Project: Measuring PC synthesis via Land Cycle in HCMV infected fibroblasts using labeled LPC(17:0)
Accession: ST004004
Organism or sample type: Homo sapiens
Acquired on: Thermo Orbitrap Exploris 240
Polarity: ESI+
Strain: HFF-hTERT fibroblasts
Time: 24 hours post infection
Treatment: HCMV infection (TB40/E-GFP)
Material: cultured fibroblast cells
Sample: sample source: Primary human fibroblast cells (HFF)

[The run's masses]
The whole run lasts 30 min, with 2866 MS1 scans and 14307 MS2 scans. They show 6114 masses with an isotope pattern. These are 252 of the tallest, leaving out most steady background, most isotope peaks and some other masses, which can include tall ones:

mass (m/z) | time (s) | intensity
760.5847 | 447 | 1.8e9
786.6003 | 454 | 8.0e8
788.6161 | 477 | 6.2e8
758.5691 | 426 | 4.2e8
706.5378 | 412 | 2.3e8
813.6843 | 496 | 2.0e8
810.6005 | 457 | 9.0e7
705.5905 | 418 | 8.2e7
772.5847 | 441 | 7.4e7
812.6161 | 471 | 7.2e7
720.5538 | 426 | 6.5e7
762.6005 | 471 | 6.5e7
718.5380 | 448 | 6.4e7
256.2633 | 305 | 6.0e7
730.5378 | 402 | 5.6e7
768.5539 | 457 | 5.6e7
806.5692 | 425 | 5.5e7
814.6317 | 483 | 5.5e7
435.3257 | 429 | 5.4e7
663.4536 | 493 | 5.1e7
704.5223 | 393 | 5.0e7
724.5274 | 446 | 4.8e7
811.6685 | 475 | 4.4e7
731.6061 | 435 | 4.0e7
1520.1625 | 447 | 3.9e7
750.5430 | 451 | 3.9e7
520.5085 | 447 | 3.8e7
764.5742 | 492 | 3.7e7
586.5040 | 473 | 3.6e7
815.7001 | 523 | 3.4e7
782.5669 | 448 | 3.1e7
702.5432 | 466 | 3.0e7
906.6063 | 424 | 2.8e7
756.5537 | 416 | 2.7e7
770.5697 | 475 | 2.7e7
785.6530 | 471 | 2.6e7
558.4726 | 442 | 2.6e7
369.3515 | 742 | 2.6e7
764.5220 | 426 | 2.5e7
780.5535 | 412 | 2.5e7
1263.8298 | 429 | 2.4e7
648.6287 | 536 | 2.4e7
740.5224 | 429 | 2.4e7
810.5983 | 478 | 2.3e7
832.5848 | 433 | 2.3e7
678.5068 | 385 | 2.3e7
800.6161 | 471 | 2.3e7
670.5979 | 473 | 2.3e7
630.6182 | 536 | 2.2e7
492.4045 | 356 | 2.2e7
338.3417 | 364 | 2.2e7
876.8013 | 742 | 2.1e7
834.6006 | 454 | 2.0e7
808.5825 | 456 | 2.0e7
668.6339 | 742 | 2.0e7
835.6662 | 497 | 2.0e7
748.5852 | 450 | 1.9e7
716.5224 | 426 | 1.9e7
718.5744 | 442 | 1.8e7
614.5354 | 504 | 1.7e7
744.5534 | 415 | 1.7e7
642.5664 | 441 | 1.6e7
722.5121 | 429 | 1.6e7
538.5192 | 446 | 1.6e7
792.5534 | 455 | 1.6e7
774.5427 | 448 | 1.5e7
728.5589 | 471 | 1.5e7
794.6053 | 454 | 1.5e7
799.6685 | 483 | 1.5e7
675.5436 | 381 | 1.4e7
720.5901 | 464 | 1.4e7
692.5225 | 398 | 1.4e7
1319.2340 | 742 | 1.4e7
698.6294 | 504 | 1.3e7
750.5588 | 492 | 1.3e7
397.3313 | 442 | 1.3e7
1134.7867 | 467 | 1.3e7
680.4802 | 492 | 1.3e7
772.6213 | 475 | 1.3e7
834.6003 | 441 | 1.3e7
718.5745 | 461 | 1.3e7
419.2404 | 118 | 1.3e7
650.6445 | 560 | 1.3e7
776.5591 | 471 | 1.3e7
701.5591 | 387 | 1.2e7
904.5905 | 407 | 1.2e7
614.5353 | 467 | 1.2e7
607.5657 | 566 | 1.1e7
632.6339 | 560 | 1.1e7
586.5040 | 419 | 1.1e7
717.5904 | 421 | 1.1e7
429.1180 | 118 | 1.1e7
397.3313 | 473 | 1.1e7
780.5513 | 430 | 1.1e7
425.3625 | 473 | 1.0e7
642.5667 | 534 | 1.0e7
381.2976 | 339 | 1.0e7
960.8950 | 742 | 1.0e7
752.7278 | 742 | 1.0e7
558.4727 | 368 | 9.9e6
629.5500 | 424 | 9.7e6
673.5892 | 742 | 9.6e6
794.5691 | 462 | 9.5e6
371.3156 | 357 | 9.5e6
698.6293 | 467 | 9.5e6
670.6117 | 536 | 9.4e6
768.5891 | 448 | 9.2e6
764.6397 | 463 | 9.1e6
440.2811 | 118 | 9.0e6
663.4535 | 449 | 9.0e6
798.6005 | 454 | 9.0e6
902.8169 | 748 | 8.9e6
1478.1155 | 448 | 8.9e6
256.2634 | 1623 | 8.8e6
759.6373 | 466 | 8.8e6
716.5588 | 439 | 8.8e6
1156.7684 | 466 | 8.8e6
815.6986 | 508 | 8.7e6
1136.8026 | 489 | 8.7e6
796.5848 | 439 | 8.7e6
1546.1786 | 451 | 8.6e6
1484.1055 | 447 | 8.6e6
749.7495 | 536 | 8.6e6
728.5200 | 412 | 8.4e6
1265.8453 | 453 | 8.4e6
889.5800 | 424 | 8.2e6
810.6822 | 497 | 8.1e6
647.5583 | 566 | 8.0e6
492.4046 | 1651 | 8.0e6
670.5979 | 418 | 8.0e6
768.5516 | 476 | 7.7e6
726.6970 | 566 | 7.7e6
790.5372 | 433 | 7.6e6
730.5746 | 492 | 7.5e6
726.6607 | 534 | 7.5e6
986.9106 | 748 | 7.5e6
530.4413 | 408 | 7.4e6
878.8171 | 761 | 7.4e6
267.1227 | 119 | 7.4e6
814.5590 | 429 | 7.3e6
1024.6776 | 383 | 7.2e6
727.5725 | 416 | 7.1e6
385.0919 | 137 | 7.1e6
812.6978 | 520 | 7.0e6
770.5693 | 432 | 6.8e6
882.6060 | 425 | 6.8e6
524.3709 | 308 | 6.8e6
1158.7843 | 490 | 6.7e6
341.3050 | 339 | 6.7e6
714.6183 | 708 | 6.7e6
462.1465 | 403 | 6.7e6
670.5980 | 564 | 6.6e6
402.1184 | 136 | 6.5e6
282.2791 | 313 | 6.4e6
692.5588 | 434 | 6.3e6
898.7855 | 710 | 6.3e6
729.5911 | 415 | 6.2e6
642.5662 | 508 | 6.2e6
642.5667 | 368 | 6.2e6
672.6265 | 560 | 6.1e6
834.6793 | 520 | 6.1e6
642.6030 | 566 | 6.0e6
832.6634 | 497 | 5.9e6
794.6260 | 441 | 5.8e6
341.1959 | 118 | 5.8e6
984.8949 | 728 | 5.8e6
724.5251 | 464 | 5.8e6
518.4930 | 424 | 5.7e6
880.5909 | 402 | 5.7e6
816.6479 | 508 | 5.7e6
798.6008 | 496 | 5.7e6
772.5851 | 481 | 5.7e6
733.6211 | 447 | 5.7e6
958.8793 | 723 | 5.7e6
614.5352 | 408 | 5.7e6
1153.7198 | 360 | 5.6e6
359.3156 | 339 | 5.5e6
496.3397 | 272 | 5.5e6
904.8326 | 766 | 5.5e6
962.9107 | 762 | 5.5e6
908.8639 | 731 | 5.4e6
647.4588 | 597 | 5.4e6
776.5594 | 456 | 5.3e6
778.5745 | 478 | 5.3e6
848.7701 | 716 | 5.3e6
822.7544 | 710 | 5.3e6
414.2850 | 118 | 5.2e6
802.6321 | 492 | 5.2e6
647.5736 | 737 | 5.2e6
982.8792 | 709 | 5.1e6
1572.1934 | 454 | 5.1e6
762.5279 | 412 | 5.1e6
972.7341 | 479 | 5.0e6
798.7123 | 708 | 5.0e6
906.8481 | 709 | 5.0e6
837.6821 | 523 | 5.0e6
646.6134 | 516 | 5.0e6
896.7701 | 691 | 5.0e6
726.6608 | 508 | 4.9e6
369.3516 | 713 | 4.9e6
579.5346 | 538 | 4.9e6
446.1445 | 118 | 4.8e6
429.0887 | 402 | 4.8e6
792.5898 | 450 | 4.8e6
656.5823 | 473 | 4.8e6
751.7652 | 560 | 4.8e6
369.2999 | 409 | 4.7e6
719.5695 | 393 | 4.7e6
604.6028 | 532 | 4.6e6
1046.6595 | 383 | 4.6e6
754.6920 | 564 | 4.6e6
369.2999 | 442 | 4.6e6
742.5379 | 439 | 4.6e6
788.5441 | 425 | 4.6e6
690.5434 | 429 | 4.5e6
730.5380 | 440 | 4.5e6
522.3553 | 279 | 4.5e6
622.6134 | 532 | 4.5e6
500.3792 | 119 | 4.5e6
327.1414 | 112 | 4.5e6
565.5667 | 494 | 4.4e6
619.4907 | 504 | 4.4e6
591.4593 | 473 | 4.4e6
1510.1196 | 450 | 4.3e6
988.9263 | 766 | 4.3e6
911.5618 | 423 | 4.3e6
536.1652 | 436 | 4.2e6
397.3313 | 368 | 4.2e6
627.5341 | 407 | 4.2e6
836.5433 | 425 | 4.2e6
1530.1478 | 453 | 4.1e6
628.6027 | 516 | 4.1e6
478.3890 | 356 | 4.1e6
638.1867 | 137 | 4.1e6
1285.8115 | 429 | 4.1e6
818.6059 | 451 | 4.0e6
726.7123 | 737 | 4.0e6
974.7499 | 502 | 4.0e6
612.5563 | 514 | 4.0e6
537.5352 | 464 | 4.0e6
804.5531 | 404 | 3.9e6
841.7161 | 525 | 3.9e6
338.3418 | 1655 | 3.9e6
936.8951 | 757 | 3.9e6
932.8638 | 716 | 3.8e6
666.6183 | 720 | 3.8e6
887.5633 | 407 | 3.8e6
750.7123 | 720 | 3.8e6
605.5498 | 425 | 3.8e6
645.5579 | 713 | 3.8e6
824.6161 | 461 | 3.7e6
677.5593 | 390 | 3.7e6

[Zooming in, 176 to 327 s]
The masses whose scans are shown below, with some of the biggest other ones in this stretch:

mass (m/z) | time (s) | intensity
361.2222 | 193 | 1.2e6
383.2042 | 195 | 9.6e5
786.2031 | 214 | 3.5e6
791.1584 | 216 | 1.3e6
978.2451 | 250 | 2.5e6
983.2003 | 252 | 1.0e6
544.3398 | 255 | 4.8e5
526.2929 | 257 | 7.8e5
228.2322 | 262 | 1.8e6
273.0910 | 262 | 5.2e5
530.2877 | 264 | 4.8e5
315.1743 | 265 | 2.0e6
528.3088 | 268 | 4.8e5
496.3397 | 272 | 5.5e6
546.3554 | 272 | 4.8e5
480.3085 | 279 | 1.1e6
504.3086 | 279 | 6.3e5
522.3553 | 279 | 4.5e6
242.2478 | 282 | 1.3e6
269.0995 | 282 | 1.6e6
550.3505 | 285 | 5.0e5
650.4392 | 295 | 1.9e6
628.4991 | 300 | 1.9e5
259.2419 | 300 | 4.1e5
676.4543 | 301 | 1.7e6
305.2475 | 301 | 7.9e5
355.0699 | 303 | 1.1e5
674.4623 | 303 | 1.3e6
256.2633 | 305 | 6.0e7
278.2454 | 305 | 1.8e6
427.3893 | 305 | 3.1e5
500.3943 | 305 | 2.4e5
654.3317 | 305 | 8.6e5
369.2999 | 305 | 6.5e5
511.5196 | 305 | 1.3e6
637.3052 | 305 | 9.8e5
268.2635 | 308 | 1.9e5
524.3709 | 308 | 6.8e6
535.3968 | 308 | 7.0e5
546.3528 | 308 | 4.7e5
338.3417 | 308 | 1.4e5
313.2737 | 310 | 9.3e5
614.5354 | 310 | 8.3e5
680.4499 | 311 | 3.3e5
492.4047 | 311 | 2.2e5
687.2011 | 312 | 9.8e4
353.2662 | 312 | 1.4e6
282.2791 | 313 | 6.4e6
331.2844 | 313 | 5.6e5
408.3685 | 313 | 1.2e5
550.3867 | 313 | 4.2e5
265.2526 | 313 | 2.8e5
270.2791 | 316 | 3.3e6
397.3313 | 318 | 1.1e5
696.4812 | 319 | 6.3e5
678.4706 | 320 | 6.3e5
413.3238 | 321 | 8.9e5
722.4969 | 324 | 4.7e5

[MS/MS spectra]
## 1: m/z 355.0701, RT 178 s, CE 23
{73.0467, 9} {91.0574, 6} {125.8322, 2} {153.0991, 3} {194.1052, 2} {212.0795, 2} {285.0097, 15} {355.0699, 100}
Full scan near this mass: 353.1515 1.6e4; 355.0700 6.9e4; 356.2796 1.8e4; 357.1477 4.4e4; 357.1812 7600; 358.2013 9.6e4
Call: Likely siloxane background ion. Confidence 0.95.

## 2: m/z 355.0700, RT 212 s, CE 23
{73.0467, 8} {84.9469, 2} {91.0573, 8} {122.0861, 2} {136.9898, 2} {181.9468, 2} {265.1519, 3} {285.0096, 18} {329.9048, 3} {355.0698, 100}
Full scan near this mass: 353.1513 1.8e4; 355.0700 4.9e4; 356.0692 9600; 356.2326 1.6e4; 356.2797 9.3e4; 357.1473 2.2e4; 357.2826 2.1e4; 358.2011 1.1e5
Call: Likely siloxane background ion. Confidence 0.95.

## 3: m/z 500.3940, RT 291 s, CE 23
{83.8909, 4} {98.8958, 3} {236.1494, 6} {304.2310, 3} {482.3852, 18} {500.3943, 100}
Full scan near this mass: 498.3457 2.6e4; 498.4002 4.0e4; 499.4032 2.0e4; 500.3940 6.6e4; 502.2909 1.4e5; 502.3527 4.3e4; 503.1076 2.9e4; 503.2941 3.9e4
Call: Composition C28H54NO6+; not identified further. Confidence 0.91.
Annotated peaks:
  500.3943 = precursor
  482.3852 = C28H52NO5+
  236.1494 = C10H22NO5+

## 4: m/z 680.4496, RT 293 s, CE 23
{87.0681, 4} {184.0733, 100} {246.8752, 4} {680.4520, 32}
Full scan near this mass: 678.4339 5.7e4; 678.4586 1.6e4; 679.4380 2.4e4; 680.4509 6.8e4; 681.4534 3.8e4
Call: Tentative composition C34H67NO10P+. Confidence 0.82.
Annotated peaks:
  680.4520 = precursor
  184.0733 = C5H15NO4P+

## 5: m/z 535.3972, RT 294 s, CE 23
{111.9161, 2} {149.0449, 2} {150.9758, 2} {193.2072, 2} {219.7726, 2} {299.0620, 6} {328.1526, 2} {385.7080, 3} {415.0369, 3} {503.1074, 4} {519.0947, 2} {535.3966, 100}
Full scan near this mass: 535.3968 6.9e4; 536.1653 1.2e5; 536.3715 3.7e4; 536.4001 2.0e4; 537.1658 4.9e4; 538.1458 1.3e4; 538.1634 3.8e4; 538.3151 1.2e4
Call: Tentative composition C30H56NaO6+. This scan alone may not settle the call.

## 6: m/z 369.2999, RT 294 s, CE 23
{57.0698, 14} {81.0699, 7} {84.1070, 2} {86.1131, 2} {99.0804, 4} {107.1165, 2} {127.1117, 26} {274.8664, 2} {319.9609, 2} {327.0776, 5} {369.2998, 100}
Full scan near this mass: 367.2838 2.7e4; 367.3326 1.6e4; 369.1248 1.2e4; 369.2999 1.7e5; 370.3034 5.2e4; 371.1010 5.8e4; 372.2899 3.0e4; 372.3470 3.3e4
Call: Tentative composition C22H41O4+.
Annotated peaks:
  369.2998 = precursor
  127.1117 = C8H15O+
  99.0804 = C6H11O+
  81.0699 = C6H9+
  57.0698 = C4H9+

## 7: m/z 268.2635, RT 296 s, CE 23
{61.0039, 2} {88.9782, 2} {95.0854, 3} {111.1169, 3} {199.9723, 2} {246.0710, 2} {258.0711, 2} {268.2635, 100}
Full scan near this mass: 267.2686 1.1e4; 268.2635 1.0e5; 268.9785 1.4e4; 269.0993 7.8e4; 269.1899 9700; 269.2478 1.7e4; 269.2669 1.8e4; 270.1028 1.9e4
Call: Tentative composition C17H34NO+.

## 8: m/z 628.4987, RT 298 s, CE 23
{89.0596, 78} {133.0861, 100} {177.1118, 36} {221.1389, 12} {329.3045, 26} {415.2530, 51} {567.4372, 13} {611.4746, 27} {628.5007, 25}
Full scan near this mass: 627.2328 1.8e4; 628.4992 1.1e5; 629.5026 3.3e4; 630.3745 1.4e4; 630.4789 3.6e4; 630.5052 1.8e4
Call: Ion C32H70NO10+, likely [M+NH4]+ of C32H66O10; structure open. Confidence 0.93.
Annotated peaks:
  628.5007 = precursor
  415.2530 = C18H39O10+
  329.3045 = C20H41O3+
  221.1389 = C10H21O5+
  177.1118 = C8H17O4+
  133.0861 = C6H13O3+
  89.0596 = C4H9O2+
Structure candidates for C32H66O10 [M+NH4]+, most likely first:
  CCCCCCCCCCCCCCOCCOCCOCCOCCOCCOCCOCCOCCOCCO, p=0.47
  something else, p=0.53

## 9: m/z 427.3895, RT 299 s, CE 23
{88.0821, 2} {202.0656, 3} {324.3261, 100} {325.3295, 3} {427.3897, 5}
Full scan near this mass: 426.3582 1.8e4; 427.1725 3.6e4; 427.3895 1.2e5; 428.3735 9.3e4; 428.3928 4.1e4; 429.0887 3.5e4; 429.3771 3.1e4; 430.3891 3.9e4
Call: Composition C25H51N2O3+; not identified further. Confidence 0.95.
Annotated peaks:
  427.3897 = precursor
  324.3261 = C21H42NO+
Structure candidates for C25H50N2O3 [M+H]+, most likely first:
  carboxymethyl-dimethyl-[3-(octadecanoylamino)propyl]azanium, CCCCCCCCCCCCCCCCCC(=O)NCCC[N+](C)(C)CC(=O)[O-], p=0.12
  something else, p=0.88

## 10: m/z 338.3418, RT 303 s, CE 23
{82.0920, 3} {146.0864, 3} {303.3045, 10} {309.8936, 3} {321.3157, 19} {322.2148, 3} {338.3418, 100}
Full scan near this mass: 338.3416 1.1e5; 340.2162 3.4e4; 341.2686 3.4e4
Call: Composition C22H44NO+; not identified further. Confidence 0.99.
Annotated peaks:
  338.3418 = precursor
  321.3157 = C22H41O+
  303.3045 = C22H39+

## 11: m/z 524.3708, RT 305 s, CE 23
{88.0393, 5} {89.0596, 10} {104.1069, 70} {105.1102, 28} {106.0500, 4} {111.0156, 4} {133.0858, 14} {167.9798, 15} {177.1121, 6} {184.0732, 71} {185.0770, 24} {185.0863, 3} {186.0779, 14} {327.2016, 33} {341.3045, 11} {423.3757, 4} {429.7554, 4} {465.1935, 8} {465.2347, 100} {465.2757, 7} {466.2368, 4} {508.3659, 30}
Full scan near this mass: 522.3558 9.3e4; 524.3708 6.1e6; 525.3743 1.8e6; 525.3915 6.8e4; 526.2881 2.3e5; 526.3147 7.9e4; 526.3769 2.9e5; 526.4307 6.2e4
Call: [M+H]+ of LPC 18:0, C26H54NO7P (rule-based lipid annotation). Branching and the place of the chain on the backbone are not determined.
Annotated peaks:
  341.3045 = C21H41O3+
  184.0732 = C5H15NO4P+
  104.1069 = C5H14NO+
  88.0393 = C3H6NO2+

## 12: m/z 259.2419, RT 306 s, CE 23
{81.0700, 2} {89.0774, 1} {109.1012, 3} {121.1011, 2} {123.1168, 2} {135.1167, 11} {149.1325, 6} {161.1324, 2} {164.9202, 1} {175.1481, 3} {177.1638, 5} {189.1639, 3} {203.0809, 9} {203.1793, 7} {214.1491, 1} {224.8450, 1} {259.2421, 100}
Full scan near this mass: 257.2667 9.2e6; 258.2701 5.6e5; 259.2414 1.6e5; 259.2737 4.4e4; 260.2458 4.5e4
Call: Composition C19H31+; not identified further. Confidence 1.00.
Annotated peaks:
  259.2421 = precursor
  203.1793 = C15H23+
  189.1639 = C14H21+
  177.1638 = C13H21+
  175.1481 = C13H19+
  161.1324 = C12H17+
  149.1325 = C11H17+
  135.1167 = C10H15+
  123.1168 = C9H15+
  121.1011 = C9H13+
  109.1012 = C8H13+
  81.0700 = C6H9+

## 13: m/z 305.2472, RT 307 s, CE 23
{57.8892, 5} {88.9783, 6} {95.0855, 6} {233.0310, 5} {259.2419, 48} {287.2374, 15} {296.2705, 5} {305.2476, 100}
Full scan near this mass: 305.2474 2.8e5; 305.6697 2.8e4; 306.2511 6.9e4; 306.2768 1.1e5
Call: Ion C20H33O2+, likely [M+H]+ of C20H32O2; structure open. Confidence 0.90.
Annotated peaks:
  305.2476 = precursor
  287.2374 = C20H31O+
  259.2419 = C19H31+
  95.0855 = C7H11+
Structure candidates for C20H32O2 [M+H]+, most likely first:
  8-Abietenic acid, CC(C)C1CCC2=C(CCC3C(C)(C(=O)O)CCCC23C)C1, p=0.42
  Dihydroisopimaric acid, CCC1(C)CCC2C(=CCC3C(C)(C(=O)O)CCCC23C)C1, p=0.07
  something else, p=0.51

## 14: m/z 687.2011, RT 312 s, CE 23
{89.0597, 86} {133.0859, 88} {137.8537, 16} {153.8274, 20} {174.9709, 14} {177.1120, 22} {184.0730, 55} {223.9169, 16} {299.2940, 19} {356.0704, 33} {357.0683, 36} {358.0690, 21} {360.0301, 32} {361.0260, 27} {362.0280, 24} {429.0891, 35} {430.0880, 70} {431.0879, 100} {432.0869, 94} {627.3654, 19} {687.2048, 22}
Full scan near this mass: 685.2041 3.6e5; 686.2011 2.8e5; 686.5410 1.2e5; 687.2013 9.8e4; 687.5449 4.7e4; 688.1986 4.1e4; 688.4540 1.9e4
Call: Tentative formulas, best first: C25H40N2O18P+ 0.11. The spectrum may be mixed.

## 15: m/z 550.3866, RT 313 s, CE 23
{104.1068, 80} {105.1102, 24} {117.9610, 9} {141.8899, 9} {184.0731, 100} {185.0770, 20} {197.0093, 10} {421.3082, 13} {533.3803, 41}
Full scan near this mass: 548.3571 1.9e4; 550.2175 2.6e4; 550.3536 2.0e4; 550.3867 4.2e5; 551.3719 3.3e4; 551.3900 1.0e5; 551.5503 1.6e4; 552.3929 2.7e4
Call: Level 3: LPC 20:1 | C28H56NO7P | [M+H]+. Double-bond position and branching are not determined.
Annotated peaks:
  421.3082 = C22H46O5P+
  184.0731 = C5H15NO4P+
  104.1068 = C5H14NO+

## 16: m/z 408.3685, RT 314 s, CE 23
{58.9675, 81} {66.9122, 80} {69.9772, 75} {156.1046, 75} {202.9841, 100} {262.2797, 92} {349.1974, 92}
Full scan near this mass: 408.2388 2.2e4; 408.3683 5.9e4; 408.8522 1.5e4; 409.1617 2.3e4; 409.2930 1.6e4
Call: Tentative composition C22H50NO5+. This ion alone may not settle the call. Some main peaks are unassigned, so the spectrum may be mixed.

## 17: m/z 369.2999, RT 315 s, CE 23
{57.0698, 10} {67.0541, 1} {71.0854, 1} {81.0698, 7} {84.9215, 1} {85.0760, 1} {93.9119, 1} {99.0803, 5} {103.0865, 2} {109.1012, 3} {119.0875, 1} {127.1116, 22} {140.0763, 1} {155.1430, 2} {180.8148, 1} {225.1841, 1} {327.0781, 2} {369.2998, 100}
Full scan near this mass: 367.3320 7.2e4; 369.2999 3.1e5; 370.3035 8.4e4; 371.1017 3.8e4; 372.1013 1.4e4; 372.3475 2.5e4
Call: Composition C22H41O4+; not identified further. Confidence 1.00.
Annotated peaks:
  369.2998 = precursor
  155.1430 = C10H19O+
  127.1116 = C8H15O+
  109.1012 = C8H13+
  99.0803 = C6H11O+
  81.0698 = C6H9+
  71.0854 = C5H11+
  67.0541 = C5H7+
  57.0698 = C4H9+

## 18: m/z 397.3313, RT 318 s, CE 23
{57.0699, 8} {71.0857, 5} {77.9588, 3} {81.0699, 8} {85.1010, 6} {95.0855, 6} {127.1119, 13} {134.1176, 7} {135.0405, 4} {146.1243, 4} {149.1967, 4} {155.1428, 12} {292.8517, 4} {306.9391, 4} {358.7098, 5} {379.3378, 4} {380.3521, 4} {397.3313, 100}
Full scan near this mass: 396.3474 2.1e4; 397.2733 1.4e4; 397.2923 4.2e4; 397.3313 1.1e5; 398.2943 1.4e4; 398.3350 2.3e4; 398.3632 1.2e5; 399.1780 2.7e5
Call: Composition C24H45O4+; not identified further. Confidence 0.90.
Annotated peaks:
  397.3313 = precursor
  155.1428 = C10H19O+
  127.1119 = C8H15O+
  95.0855 = C7H11+
  85.1010 = C6H13+
  81.0699 = C6H9+
  71.0857 = C5H11+
  57.0699 = C4H9+

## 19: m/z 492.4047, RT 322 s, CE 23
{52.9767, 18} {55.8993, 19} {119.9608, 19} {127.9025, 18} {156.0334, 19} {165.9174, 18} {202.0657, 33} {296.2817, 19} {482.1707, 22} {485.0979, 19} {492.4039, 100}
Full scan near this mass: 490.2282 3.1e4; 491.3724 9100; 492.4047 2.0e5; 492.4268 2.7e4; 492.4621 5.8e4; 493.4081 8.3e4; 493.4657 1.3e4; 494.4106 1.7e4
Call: Tentative composition C30H54NO4+. This scan alone may not settle the call.

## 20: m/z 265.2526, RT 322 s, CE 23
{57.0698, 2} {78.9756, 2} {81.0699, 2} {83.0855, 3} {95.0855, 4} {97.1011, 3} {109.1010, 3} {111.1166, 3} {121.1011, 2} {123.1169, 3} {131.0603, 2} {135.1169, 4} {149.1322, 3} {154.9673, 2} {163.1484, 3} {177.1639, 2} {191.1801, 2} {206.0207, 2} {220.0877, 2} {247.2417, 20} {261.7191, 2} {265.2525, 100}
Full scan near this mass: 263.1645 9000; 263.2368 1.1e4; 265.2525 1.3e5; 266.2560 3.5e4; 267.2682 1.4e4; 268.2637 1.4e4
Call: Composition C18H33O+; not identified further. Confidence 1.00. Likely class: Fatty Acyls.
Annotated peaks:
  265.2525 = precursor
  247.2417 = C18H31+
  191.1801 = C14H23+
  177.1639 = C13H21+
  163.1484 = C12H19+
  149.1322 = C11H17+
  135.1169 = C10H15+
  123.1169 = C9H15+
  121.1011 = C9H13+
  111.1166 = C8H15+
  109.1010 = C8H13+
  97.1011 = C7H13+
  95.0855 = C7H11+
  83.0855 = C6H11+
  81.0699 = C6H9+
  57.0698 = C4H9+

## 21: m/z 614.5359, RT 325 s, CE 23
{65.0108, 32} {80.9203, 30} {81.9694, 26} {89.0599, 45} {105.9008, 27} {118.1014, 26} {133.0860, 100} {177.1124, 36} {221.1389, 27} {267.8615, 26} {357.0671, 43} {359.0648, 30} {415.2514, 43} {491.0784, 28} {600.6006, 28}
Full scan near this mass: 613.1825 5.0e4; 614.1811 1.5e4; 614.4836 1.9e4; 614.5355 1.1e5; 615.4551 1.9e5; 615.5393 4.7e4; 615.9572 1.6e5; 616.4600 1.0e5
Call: Composition C36H72NO6+; not identified further. This scan alone may not settle the call. Some main peaks are unassigned, so the spectrum may be mixed.

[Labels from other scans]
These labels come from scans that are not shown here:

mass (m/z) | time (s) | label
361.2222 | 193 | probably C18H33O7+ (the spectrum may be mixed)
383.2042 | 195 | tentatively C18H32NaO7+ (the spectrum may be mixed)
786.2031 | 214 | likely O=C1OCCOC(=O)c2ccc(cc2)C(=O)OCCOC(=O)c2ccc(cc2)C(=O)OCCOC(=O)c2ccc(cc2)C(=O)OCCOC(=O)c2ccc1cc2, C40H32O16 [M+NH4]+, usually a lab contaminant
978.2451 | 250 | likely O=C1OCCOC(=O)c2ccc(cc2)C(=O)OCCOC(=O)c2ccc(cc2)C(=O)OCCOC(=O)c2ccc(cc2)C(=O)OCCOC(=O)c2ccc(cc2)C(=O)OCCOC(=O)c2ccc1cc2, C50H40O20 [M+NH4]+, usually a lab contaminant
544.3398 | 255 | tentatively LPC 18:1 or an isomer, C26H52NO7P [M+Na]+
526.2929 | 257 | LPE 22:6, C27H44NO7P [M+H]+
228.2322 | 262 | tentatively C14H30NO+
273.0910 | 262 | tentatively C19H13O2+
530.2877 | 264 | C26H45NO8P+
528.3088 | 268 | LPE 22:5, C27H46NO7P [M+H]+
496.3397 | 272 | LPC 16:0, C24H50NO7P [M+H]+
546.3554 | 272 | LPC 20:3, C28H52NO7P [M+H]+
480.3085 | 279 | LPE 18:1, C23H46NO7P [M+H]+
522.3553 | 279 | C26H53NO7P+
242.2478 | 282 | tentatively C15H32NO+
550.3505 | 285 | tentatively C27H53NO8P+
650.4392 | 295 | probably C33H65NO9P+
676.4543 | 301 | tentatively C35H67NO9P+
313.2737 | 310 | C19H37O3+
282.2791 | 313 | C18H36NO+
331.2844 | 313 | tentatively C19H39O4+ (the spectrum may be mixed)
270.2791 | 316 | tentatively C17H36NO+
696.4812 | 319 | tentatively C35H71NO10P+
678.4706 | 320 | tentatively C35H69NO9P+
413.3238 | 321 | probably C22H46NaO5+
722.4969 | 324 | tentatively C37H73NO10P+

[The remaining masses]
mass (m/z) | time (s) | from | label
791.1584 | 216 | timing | probably [M+Na]+ of the molecule that gives 786.2031 (C40H32O16), usually a lab contaminant
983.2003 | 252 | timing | probably [M+Na]+ of the molecule that gives 978.2451 (C50H40O20), usually a lab contaminant
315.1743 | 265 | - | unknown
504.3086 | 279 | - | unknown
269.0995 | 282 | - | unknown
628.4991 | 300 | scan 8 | probably C32H66O10 [M+NH4]+
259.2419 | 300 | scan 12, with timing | C19H31+, probably an in-source fragment of the molecule that gives 305.2475 (C20H32O2)
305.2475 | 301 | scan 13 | probably C20H32O2 [M+H]+
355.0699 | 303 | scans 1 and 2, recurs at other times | probably a siloxane background ion (perhaps background, or a peak's tail)
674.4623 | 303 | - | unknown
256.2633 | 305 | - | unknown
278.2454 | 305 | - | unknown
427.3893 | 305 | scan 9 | C25H51N2O3+
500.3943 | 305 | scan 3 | C28H54NO6+
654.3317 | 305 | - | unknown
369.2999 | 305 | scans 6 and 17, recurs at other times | tentatively C22H41O4+ (perhaps background, or a peak's tail)
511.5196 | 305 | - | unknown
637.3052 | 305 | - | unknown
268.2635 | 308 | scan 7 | tentatively C17H34NO+
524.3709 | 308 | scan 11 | LPC 18:0, C26H54NO7P [M+H]+
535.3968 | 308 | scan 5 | tentatively C30H56NaO6+
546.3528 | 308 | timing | probably [M+Na]+ of the molecule that gives 524.3709 (LPC 18:0)
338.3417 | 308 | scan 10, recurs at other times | C22H44NO+ (perhaps background, or a peak's tail)
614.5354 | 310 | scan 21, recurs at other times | probably C36H72NO6+ (the spectrum may be mixed) (perhaps background, or a peak's tail)
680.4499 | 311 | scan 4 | tentatively C34H67NO10P+
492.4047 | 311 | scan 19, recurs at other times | tentatively C30H54NO4+ (perhaps background, or a peak's tail)
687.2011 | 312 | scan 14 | unknown
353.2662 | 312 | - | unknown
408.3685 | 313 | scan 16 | tentatively C22H50NO5+ (the spectrum may be mixed)
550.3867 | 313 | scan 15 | LPC 20:1, C28H56NO7P [M+H]+
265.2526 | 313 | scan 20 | C18H33O+
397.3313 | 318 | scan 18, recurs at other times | C24H45O4+ (perhaps background, or a peak's tail)

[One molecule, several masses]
- At 214 s, 2 masses probably come from one molecule, likely O=C1OCCOC(=O)c2ccc(cc2)C(=O)OCCOC(=O)c2ccc(cc2)C(=O)OCCOC(=O)c2ccc(cc2)C(=O)OCCOC(=O)c2ccc1cc2 (C40H32O16), usually a lab contaminant: 786.2031 [M+NH4]+ and 791.1584 [M+Na]+.
- At 250 s, 2 masses probably come from one molecule, likely O=C1OCCOC(=O)c2ccc(cc2)C(=O)OCCOC(=O)c2ccc(cc2)C(=O)OCCOC(=O)c2ccc(cc2)C(=O)OCCOC(=O)c2ccc(cc2)C(=O)OCCOC(=O)c2ccc1cc2 (C50H40O20), usually a lab contaminant: 978.2451 [M+NH4]+ and 983.2003 [M+Na]+.
- At 301 s, 2 masses probably come from one molecule, C20H32O2: 305.2475 [M+H]+ and 259.2419 fragment.
- At 308 s, 2 masses probably come from one molecule, LPC 18:0 (C26H54NO7P): 524.3709 [M+H]+ and 546.3528 [M+Na]+.